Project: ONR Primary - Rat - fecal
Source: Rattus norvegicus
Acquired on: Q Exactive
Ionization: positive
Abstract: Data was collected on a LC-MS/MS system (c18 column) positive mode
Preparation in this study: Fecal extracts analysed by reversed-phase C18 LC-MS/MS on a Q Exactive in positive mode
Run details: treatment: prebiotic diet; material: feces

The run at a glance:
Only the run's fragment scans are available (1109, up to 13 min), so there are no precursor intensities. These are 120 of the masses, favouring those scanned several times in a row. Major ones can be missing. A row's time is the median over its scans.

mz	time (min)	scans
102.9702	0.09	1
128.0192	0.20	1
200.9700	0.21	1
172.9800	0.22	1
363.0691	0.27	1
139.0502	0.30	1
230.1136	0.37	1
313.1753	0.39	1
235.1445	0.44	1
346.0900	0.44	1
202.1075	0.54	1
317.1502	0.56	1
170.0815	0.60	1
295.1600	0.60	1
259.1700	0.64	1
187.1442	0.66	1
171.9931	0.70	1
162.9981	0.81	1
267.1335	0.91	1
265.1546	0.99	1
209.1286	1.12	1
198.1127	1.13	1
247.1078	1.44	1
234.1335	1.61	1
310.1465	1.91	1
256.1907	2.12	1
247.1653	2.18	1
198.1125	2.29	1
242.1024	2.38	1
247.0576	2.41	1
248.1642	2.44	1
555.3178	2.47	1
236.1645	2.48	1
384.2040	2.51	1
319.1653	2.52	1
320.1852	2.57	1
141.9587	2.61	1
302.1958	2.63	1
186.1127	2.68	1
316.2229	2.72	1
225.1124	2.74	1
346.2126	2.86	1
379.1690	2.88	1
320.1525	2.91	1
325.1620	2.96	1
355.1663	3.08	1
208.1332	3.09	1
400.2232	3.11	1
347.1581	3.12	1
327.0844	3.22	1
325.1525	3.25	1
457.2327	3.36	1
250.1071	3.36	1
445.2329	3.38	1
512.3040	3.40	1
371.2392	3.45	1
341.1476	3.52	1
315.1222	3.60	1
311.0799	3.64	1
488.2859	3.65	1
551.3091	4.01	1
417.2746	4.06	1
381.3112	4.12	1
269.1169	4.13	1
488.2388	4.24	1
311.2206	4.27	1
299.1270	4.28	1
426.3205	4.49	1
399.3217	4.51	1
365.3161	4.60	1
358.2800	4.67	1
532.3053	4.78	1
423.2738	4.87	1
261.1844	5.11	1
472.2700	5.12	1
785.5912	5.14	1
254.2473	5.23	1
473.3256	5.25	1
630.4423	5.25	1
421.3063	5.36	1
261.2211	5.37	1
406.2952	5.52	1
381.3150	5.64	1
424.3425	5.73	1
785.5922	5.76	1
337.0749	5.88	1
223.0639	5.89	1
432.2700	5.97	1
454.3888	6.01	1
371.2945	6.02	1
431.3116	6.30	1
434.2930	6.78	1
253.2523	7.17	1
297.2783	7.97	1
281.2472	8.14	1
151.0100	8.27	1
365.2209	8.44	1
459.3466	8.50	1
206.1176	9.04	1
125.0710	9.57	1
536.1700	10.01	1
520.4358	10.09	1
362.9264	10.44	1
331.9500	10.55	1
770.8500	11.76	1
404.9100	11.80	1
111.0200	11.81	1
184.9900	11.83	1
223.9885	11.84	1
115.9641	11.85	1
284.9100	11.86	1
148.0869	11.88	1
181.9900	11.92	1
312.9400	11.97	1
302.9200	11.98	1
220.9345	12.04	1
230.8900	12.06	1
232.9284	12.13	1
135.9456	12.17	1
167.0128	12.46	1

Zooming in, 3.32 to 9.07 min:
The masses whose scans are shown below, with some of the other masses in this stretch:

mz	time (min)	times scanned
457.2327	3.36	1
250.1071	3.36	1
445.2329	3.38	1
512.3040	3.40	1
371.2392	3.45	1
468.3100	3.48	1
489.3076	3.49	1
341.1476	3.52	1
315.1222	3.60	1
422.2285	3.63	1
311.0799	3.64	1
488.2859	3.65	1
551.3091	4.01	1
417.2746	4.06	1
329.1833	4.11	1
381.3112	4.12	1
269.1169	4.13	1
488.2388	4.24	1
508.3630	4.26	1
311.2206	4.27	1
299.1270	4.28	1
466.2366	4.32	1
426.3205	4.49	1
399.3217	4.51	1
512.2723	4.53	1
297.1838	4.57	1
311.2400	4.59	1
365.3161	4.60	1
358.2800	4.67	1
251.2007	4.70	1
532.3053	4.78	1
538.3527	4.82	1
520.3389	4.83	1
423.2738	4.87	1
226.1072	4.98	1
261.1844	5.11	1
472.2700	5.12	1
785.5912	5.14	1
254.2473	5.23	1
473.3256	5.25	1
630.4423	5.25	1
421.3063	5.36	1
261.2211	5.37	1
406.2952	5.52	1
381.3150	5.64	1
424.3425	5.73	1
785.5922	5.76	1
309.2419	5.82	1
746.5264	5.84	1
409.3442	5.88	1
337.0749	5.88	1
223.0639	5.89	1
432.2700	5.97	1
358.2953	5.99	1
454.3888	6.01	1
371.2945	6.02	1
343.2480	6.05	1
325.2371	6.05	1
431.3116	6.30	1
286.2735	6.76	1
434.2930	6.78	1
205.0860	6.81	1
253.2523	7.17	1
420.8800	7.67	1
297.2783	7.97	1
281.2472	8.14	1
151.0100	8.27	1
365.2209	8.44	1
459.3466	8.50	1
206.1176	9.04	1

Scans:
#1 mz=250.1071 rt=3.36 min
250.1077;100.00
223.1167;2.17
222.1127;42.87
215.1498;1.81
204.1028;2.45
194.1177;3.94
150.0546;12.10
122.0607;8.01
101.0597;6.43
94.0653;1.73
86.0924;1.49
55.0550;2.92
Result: Ion formula C13H16NO4+; adduct and structure open.
Fragment ions: 250.1077: precursor; 222.1127: C12H16NO3+ (CO lost); 204.1028: C12H14NO2+ (CH2O2 lost); 194.1177: C11H16NO2+ (C2O2 lost); 150.0546: C8H8NO2+; 122.0607: C7H8NO+; 101.0597: C5H9O2+; 94.0653: C6H8N+; 55.0550: C4H7+

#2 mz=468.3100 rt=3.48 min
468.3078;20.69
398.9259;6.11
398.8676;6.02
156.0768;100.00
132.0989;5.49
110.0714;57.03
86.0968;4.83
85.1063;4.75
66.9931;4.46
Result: Ion C24H42N3O6+, likely [M+H]+ of C24H41N3O6; structure open. Likely class: Carboxylic acids and derivatives.
Fragment ions: 468.3078: precursor; 156.0768: C6H10N3O2+; 110.0714: C5H8N3+; 86.0968: C5H12N+

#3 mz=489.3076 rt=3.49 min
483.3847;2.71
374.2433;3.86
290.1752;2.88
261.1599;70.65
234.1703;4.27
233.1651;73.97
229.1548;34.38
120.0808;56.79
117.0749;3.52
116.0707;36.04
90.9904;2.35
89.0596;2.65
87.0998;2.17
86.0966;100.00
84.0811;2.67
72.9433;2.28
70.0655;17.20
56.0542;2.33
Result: Ion C26H41N4O5+, likely [M+H]+ of C26H40N4O5; structure open. Likely class: Polypeptides.
Ranked candidates for C26H40N4O5 [M+H]+: CCC(C)C(N)C(=O)NC(Cc1ccccc1)C(=O)NC(C(=O)N1CCCC1C(=O)O)C(C)CC (in silico), p=9%; CCC(C)C(N)C(=O)NC(Cc1ccccc1)C(=O)NC(CC(C)C)C(=O)N1CCCC1C(=O)O (in silico), p=3%; CCC(C)C(NC(=O)C(Cc1ccccc1)NC(=O)C(N)CC(C)C)C(=O)N1CCCC1C(=O)O (in silico), p=3%; none of these, p=85%
Fragment ions: 261.1599: C15H21N2O2+; 233.1651: C14H21N2O+; 229.1548: C11H21N2O3+; 120.0808: C8H10N+; 116.0707: C5H10NO2+; 86.0966: C5H12N+; 70.0655: C4H8N+

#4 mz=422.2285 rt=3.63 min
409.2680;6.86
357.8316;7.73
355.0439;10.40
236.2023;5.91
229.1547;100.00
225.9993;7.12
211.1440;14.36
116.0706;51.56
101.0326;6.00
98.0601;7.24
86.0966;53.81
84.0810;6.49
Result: Ion C21H32N3O6+, likely [M+H]+ of C21H31N3O6; structure open. Likely class: Carboxylic acids and derivatives.
Fragment ions: 236.2023: C15H26NO+; 229.1547: C11H21N2O3+; 211.1440: C11H19N2O2+; 116.0706: C5H10NO2+; 98.0601: C5H8NO+; 86.0966: C5H12N+; 84.0810: C5H10N+

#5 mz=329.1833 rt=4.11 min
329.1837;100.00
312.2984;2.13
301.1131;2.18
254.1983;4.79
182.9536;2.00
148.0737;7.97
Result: Ion formula probably C17H26N2NaO3+.
Ranked candidates for C17H26N2O3 [M+Na]+: 8-[[4-(dimethylamino)benzoyl]amino]octanoic acid, CN(C)c1ccc(C(=O)NCCCCCCCC(=O)O)cc1, p=25%; none of these, p=75%
Fragment ions: 329.1837: precursor; 148.0737: C7H11NNaO+

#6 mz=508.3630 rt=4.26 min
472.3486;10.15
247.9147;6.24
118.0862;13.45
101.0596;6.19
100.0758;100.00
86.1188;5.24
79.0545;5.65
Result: Ion formula C29H50NO6+; adduct and structure open. Likely class: Steroids and steroid derivatives.
Fragment ions: 118.0862: C5H12NO2+; 101.0596: C5H9O2+; 100.0758: C5H10NO+; 79.0545: C6H7+

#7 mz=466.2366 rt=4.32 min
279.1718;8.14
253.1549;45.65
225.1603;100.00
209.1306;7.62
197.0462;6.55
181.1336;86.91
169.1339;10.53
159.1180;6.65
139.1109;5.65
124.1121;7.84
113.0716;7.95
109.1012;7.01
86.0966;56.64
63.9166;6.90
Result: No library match. No formula scored well. Low-mass fragments fit 124.1121 C8H14N+, 113.0716 C5H9N2O+, 109.1012 C8H13+, 86.0966 C5H12N+.

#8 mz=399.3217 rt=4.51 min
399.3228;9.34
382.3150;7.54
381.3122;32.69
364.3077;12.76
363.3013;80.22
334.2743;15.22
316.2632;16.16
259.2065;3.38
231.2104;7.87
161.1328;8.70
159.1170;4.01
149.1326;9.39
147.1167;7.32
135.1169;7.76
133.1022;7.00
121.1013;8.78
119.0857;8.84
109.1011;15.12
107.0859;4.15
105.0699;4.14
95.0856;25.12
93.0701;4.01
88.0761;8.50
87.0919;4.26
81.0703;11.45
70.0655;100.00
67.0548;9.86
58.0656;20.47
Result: Ion C22H43N2O4+, likely [M+H]+ of C22H42N2O4; structure open.
Fragment ions: 399.3228: precursor; 381.3122: C22H41N2O3+ (H2O lost); 364.3077: C22H40N2O2+•; 363.3013: C22H39N2O2+ (2 H2O lost); 334.2743: C21H36NO2+; 316.2632: C21H34NO+; 161.1328: C12H17+; 159.1170: C12H15+; 149.1326: C11H17+; 147.1167: C11H15+; 135.1169: C10H15+; 133.1022: C10H13+; 121.1013: C9H13+; 119.0857: C9H11+; 109.1011: C8H13+; 107.0859: C8H11+; 105.0699: C8H9+; 95.0856: C7H11+; 93.0701: C7H9+; 88.0761: C4H10NO+; 87.0919: C4H11N2+; 81.0703: C6H9+; 70.0655: C4H8N+; 67.0548: C5H7+; 58.0656: C3H8N+

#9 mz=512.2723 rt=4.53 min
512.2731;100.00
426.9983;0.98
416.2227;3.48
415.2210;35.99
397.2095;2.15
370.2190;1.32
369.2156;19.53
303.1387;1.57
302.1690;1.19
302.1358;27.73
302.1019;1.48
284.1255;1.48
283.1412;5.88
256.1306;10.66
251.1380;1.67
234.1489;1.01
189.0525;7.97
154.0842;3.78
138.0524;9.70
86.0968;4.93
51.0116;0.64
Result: Ion C26H39N3NaO6+, likely [M+Na]+ of C26H39N3O6; structure open. Likely class: Carboxylic acids and derivatives.
Fragment ions: 512.2731: precursor; 397.2095: C21H30N2NaO4+; 283.1412: C15H20N2NaO2+; 189.0525: C9H10NaO3+; 154.0842: C6H13NNaO2+; 138.0524: C5H9NNaO2+; 86.0968: C5H12N+

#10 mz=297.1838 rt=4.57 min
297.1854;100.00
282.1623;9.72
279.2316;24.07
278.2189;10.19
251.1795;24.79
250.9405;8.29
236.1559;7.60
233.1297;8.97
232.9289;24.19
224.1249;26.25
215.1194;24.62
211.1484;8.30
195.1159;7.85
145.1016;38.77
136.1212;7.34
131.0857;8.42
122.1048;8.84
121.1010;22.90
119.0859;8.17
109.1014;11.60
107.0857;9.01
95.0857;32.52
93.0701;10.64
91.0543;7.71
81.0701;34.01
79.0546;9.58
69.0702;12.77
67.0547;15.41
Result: Ion formula probably C20H25O2+.
Fragment ions: 297.1854: precursor; 282.1623: C19H22O2+•; 251.1795: C19H23+ (CH2O2 lost); 236.1559: C18H20+•; 211.1484: C16H19+ (C4H6O2 lost); 145.1016: C11H13+; 131.0857: C10H11+; 121.1010: C9H13+; 119.0859: C9H11+; 109.1014: C8H13+; 107.0857: C8H11+; 95.0857: C7H11+; 93.0701: C7H9+; 91.0543: C7H7+; 81.0701: C6H9+; 79.0546: C6H7+; 69.0702: C5H9+; 67.0547: C5H7+

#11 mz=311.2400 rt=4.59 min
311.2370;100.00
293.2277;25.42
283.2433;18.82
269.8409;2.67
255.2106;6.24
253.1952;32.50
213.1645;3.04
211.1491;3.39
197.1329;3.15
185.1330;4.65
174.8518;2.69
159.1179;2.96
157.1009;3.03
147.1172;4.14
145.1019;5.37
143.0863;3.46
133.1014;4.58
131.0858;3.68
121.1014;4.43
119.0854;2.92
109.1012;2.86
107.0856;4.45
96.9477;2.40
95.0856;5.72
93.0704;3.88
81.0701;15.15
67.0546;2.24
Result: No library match. No formula scored well. Low-mass fragments fit 121.1014 C9H13+, 109.1012 C8H13+, 107.0856 C8H11+, 95.0856 C7H11+, 93.0704 C7H9+, 81.0701 C6H9+, 67.0546 C5H7+.

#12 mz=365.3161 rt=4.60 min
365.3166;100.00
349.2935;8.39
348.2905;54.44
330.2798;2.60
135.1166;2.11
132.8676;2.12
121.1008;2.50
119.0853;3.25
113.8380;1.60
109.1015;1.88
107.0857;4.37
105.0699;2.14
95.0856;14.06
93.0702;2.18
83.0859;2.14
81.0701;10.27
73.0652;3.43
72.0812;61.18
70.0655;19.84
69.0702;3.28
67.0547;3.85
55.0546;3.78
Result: Tentatively the lipid FA 18:3;O amide of putrescine (C22H40N2O2, [M+H]+).
Fragment ions: 365.3166: precursor; 348.2905: C22H38NO2+ (NH3 lost); 330.2798: C22H36NO+ (H2O + NH3 lost); 121.1008: C9H13+; 119.0853: C9H11+; 107.0857: C8H11+; 95.0856: C7H11+; 81.0701: C6H9+; 73.0652: C4H9O+; 72.0812: C4H10N+; 70.0655: C4H8N+; 69.0702: C5H9+; 67.0547: C5H7+; 55.0546: C4H7+

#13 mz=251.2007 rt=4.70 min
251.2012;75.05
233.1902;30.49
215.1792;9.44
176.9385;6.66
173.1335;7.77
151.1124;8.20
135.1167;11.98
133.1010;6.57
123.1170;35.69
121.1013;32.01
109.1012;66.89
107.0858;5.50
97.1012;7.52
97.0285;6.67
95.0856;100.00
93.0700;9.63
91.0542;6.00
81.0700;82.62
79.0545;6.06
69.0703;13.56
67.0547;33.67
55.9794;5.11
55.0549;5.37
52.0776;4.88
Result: Ion formula C16H27O2+; adduct and structure open. Likely class: Fatty Acyls.
Fragment ions: 251.2012: precursor; 233.1902: C16H25O+ (H2O lost); 215.1792: C16H23+ (2 H2O lost); 173.1335: C13H17+; 151.1124: C10H15O+; 135.1167: C10H15+; 133.1010: C10H13+; 123.1170: C9H15+; 121.1013: C9H13+; 109.1012: C8H13+; 107.0858: C8H11+; 97.1012: C7H13+; 97.0285: C5H5O2+; 95.0856: C7H11+; 93.0700: C7H9+; 91.0542: C7H7+; 81.0700: C6H9+; 79.0545: C6H7+; 69.0703: C5H9+; 67.0547: C5H7+; 55.0549: C4H7+

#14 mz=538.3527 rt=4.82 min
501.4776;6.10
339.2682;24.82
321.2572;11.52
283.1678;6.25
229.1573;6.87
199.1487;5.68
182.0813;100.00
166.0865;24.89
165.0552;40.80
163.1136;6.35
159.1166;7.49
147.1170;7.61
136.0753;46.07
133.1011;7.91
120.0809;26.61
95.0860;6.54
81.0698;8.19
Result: Ion formula C33H48NO5+; adduct and structure open. Likely class: Steroids and steroid derivatives.
Fragment ions: 339.2682: C24H35O+; 321.2572: C24H33+; 199.1487: C15H19+; 182.0813: C9H12NO3+; 166.0865: C9H12NO2+; 165.0552: C9H9O3+; 159.1166: C12H15+; 147.1170: C11H15+; 136.0753: C8H10NO+; 133.1011: C10H13+; 120.0809: C8H10N+; 95.0860: C7H11+; 81.0698: C6H9+

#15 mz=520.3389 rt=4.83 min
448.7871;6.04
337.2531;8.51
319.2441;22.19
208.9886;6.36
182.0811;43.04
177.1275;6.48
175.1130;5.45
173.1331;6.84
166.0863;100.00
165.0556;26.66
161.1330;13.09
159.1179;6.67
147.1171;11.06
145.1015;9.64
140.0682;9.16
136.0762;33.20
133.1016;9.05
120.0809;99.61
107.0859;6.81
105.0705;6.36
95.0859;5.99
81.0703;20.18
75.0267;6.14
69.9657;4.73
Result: Ion C33H46NO4+, likely [M+H-2H2O]+ of C33H49NO6; structure open. Likely class: Steroids and steroid derivatives.
Ranked candidates for C33H49NO6 [M+H-2H2O]+: Tyr-HDCA, CC(CCC(=O)NC(Cc1ccc(O)cc1)C(=O)O)C1CCC2C3CC(O)C4CC(O)CCC4(C)C3CCC12C (in silico), p=16%; none of these, p=84%
Fragment ions: 337.2531: C24H33O+; 319.2441: C24H31+; 182.0811: C9H12NO3+; 177.1275: C12H17O+; 175.1130: C12H15O+; 173.1331: C13H17+; 166.0863: C9H12NO2+; 165.0556: C9H9O3+; 161.1330: C12H17+; 159.1179: C12H15+; 147.1171: C11H15+; 145.1015: C11H13+; 136.0762: C8H10NO+; 133.1016: C10H13+; 120.0809: C8H10N+; 107.0859: C8H11+; 105.0705: C8H9+; 95.0859: C7H11+; 81.0703: C6H9+

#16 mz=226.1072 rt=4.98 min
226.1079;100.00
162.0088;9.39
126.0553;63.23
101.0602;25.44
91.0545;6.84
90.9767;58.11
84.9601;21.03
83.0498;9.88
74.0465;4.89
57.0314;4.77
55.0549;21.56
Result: Ion formula probably C11H16NO4+.
Ranked candidates for C11H15NO4 [M+H]+: 5-(3-hydroxy-2-methyl-4-oxo-1-pyridinyl)pentanoic acid, Cc1c(O)c(=O)ccn1CCCCC(=O)O, p=35%; none of these, p=65%
Fragment ions: 226.1079: precursor; 126.0553: C6H8NO2+; 101.0602: C5H9O2+; 91.0545: C7H7+; 83.0498: C5H7O+; 55.0549: C4H7+

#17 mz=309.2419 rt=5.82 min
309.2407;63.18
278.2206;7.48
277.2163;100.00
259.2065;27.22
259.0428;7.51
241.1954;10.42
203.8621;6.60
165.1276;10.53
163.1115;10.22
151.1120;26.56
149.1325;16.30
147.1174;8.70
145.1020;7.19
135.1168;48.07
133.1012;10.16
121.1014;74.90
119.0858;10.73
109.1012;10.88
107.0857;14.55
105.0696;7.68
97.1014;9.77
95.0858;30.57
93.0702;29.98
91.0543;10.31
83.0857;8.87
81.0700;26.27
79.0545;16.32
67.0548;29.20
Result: Ion formula C19H33O3+; adduct and structure open. Likely class: Fatty Acyls.
Fragment ions: 309.2407: precursor; 277.2163: C18H29O2+ (CH4O lost); 259.2065: C18H27O+; 241.1954: C18H25+; 165.1276: C11H17O+; 163.1115: C11H15O+; 151.1120: C10H15O+; 149.1325: C11H17+; 147.1174: C11H15+; 145.1020: C11H13+; 135.1168: C10H15+; 133.1012: C10H13+; 121.1014: C9H13+; 119.0858: C9H11+; 109.1012: C8H13+; 107.0857: C8H11+; 105.0696: C8H9+; 97.1014: C7H13+; 95.0858: C7H11+; 93.0702: C7H9+; 91.0543: C7H7+; 83.0857: C6H11+; 81.0700: C6H9+; 79.0545: C6H7+; 67.0548: C5H7+

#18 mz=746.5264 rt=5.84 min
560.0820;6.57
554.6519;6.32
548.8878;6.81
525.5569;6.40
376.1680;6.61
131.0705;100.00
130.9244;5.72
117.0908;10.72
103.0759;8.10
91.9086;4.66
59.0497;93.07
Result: Ion C36H76NO14+, likely [M+NH4]+ of C36H72O14; structure open. Likely class: Organooxygen compounds.
Ranked candidates for C36H72O14 [M+NH4]+: CC(O)COC(C)COC(C)COC(C)COC(C)COC(C)COC(C)COC(C)COC(C)COC(C)COC(C)COCCC(=O)O, p=16%; none of these, p=84%
Fragment ions: 131.0705: C6H11O3+; 117.0908: C6H13O2+; 103.0759: C5H11O2+; 59.0497: C3H7O+

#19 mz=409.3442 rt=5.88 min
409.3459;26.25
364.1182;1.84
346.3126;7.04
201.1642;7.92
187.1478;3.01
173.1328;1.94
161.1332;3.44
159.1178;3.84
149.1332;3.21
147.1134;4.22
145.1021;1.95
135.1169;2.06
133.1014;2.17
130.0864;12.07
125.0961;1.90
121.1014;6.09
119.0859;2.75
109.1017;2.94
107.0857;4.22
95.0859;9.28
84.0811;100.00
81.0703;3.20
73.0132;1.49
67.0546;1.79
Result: Ion C24H45N2O3+, likely [M+H]+ of C24H44N2O3; structure open. Likely class: Carboxylic acids and derivatives.
Fragment ions: 409.3459: precursor; 346.3126: C23H40NO+ (CH5NO2 lost); 201.1642: C15H21+; 147.1134: C6H15N2O2+; 130.0864: C6H12NO2+; 121.1014: C9H13+; 107.0857: C8H11+; 95.0859: C7H11+; 84.0811: C5H10N+

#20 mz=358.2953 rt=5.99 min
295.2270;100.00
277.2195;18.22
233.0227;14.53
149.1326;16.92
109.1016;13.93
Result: Ion formula C20H40NO4+; adduct and structure open.
Ranked candidates for C20H36O4 [M+NH4]+: diethyl (E)-hexadec-7-enedioate, CCOC(=O)CCCCCC=CCCCCCCCC(=O)OCC, p=12%; diethyl (E)-hexadec-8-enedioate, CCOC(=O)CCCCCCC=CCCCCCCC(=O)OCC, p=7%; CCCCCC1OC1CC1OC1CCCCCCCC(=O)OCC, p=7%; diethyl (E)-hexadec-6-enedioate, CCOC(=O)CCCCC=CCCCCCCCCC(=O)OCC, p=7%; diethyl (E)-hexadec-5-enedioate, CCOC(=O)CCCC=CCCCCCCCCCC(=O)OCC, p=5%; none of these, p=62%
Fragment ions: 295.2270: C18H31O3+; 149.1326: C11H17+; 109.1016: C8H13+

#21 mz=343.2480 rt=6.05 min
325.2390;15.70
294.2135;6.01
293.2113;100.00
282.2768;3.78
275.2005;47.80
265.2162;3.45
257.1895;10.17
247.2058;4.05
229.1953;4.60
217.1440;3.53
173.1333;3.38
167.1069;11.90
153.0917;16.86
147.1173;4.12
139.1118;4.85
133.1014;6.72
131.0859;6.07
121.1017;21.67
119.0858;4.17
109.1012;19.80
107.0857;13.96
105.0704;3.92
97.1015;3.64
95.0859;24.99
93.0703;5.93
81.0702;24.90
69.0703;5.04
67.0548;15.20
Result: Ion C19H35O5+, likely [M+H]+ of C19H34O5; structure open.
Ranked candidates for C19H34O5 [M+H]+: 13-Hydroxy-9-methoxy-10-oxo-11-octadecenoic acid, CCCCCC(O)C=CC(=O)C(CCCCCCCC(=O)O)OC, p=9%; none of these, p=91%
Fragment ions: 325.2390: C19H33O4+ (H2O lost); 293.2113: C18H29O3+; 275.2005: C18H27O2+; 257.1895: C18H25O+; 247.2058: C17H27O+; 229.1953: C17H25+; 167.1069: C10H15O2+; 153.0917: C9H13O2+; 147.1173: C11H15+; 139.1118: C9H15O+; 133.1014: C10H13+; 131.0859: C10H11+; 121.1017: C9H13+; 119.0858: C9H11+; 109.1012: C8H13+; 107.0857: C8H11+; 95.0859: C7H11+; 93.0703: C7H9+; 81.0702: C6H9+; 69.0703: C5H9+; 67.0548: C5H7+

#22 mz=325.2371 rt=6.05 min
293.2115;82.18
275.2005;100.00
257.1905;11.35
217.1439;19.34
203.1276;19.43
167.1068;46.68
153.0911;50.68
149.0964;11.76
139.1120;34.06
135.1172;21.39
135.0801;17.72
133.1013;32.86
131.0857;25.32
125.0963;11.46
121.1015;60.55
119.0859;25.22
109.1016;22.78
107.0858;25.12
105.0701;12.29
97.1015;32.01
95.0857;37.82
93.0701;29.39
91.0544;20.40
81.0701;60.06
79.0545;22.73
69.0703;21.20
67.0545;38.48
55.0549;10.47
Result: Comes out with scan 21, and the two masses fit one molecule, C19H34O5, as [M+H]+ there and [M+H-H2O]+ here. The ion is then C19H33O4+.
Fragment ions: 293.2115: C18H29O3+ (CH4O lost); 275.2005: C18H27O2+; 257.1905: C18H25O+; 149.0964: C10H13O+; 139.1120: C9H15O+; 135.1172: C10H15+; 135.0801: C9H11O+; 133.1013: C10H13+; 131.0857: C10H11+; 125.0963: C8H13O+; 121.1015: C9H13+; 119.0859: C9H11+; 109.1016: C8H13+; 107.0858: C8H11+; 105.0701: C8H9+; 97.1015: C7H13+; 95.0857: C7H11+; 93.0701: C7H9+; 91.0544: C7H7+; 81.0701: C6H9+; 79.0545: C6H7+; 69.0703: C5H9+; 67.0545: C5H7+; 55.0549: C4H7+

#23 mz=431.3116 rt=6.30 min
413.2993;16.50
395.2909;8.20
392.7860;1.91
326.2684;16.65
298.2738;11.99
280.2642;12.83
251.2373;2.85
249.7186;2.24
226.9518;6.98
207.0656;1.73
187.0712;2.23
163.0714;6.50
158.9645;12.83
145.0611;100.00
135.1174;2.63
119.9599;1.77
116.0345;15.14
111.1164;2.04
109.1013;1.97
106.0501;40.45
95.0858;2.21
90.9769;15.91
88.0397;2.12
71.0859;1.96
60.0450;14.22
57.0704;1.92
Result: Ion C22H43N2O6+, likely [M+H]+ of C22H42N2O6; structure open. Likely class: Carboxylic acids and derivatives.
Fragment ions: 413.2993: C22H41N2O5+ (H2O lost); 395.2909: C22H39N2O4+ (2 H2O lost); 326.2684: C19H36NO3+; 298.2738: C18H36NO2+; 280.2642: C18H34NO+; 163.0714: C5H11N2O4+; 145.0611: C5H9N2O3+; 116.0345: C4H6NO3+; 106.0501: C3H8NO3+; 60.0450: C2H6NO+

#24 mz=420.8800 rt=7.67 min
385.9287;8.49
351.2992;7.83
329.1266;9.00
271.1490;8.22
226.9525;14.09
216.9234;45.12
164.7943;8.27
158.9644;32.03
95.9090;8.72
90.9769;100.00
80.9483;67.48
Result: Likely inorganic or metal-containing ion.

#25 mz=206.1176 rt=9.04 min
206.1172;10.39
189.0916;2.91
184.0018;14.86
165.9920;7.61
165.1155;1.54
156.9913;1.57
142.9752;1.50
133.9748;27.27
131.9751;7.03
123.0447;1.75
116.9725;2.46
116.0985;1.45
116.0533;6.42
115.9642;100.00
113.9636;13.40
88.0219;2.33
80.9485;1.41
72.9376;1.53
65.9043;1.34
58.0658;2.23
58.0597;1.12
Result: Ion formula probably C12H16NO2+. The call may need more than this one scan. Much of the strong signal is not assigned to this ion.

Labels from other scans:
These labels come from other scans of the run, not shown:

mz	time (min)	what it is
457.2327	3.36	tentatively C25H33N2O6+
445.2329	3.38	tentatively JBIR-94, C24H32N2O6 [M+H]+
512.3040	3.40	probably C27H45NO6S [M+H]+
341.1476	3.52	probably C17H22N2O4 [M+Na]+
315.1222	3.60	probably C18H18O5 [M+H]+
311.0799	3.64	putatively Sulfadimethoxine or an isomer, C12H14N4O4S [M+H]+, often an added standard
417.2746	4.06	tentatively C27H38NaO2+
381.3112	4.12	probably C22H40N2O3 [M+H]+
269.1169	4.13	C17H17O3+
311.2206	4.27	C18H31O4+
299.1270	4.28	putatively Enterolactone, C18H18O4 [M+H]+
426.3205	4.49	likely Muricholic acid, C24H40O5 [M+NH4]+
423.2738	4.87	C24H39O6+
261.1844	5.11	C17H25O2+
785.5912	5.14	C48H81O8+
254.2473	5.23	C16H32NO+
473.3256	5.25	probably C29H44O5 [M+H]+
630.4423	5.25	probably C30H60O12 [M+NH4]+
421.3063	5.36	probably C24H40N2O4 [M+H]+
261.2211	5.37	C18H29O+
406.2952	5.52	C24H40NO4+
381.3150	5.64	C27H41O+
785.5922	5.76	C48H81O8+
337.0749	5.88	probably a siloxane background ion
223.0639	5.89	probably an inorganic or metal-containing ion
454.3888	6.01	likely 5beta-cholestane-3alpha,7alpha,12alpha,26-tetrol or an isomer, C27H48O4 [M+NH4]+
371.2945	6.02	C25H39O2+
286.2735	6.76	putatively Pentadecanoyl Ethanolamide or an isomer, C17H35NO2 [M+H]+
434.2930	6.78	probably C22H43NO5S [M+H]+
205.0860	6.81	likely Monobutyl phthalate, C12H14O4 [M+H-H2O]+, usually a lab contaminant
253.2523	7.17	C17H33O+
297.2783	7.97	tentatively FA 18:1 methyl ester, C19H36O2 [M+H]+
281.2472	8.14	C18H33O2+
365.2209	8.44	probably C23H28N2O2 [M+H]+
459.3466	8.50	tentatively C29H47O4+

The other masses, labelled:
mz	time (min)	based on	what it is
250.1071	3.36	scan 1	C13H16NO4+
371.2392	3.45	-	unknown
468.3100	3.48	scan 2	probably C24H41N3O6 [M+H]+
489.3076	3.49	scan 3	probably C26H40N4O5 [M+H]+
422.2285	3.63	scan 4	probably C21H31N3O6 [M+H]+
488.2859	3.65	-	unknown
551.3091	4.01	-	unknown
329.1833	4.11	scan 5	tentatively C17H26N2NaO3+
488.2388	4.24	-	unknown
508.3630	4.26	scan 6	C29H50NO6+
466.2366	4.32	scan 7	unknown
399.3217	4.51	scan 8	probably C22H42N2O4 [M+H]+
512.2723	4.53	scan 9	probably C26H39N3O6 [M+Na]+
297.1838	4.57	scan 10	tentatively C20H25O2+
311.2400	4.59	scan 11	unknown
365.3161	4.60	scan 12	tentatively FA 18:3;O amide of putrescine, C22H40N2O2 [M+H]+
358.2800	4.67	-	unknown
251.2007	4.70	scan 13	C16H27O2+
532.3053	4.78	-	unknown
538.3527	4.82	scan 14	C33H48NO5+
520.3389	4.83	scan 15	probably C33H49NO6 [M+H-2H2O]+
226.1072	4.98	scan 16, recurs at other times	tentatively C11H16NO4+ (perhaps background, or a peak's tail)
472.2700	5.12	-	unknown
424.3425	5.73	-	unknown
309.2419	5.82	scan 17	C19H33O3+
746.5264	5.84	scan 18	probably C36H72O14 [M+NH4]+
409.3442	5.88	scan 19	probably C24H44N2O3 [M+H]+
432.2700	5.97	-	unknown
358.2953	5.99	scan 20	C20H40NO4+
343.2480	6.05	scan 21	probably C19H34O5 [M+H]+
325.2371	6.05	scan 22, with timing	probably [M+H-H2O]+ of the molecule that gives 343.2480 (C19H34O5)
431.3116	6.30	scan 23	probably C22H42N2O6 [M+H]+
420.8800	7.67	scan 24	probably an inorganic or metal-containing ion
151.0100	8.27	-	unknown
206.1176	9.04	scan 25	tentatively C12H16NO2+ (the spectrum may be mixed)

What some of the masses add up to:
- At 6.05 min, 2 masses probably come from one molecule, C19H34O5: 343.2480 [M+H]+ and 325.2371 [M+H-H2O]+.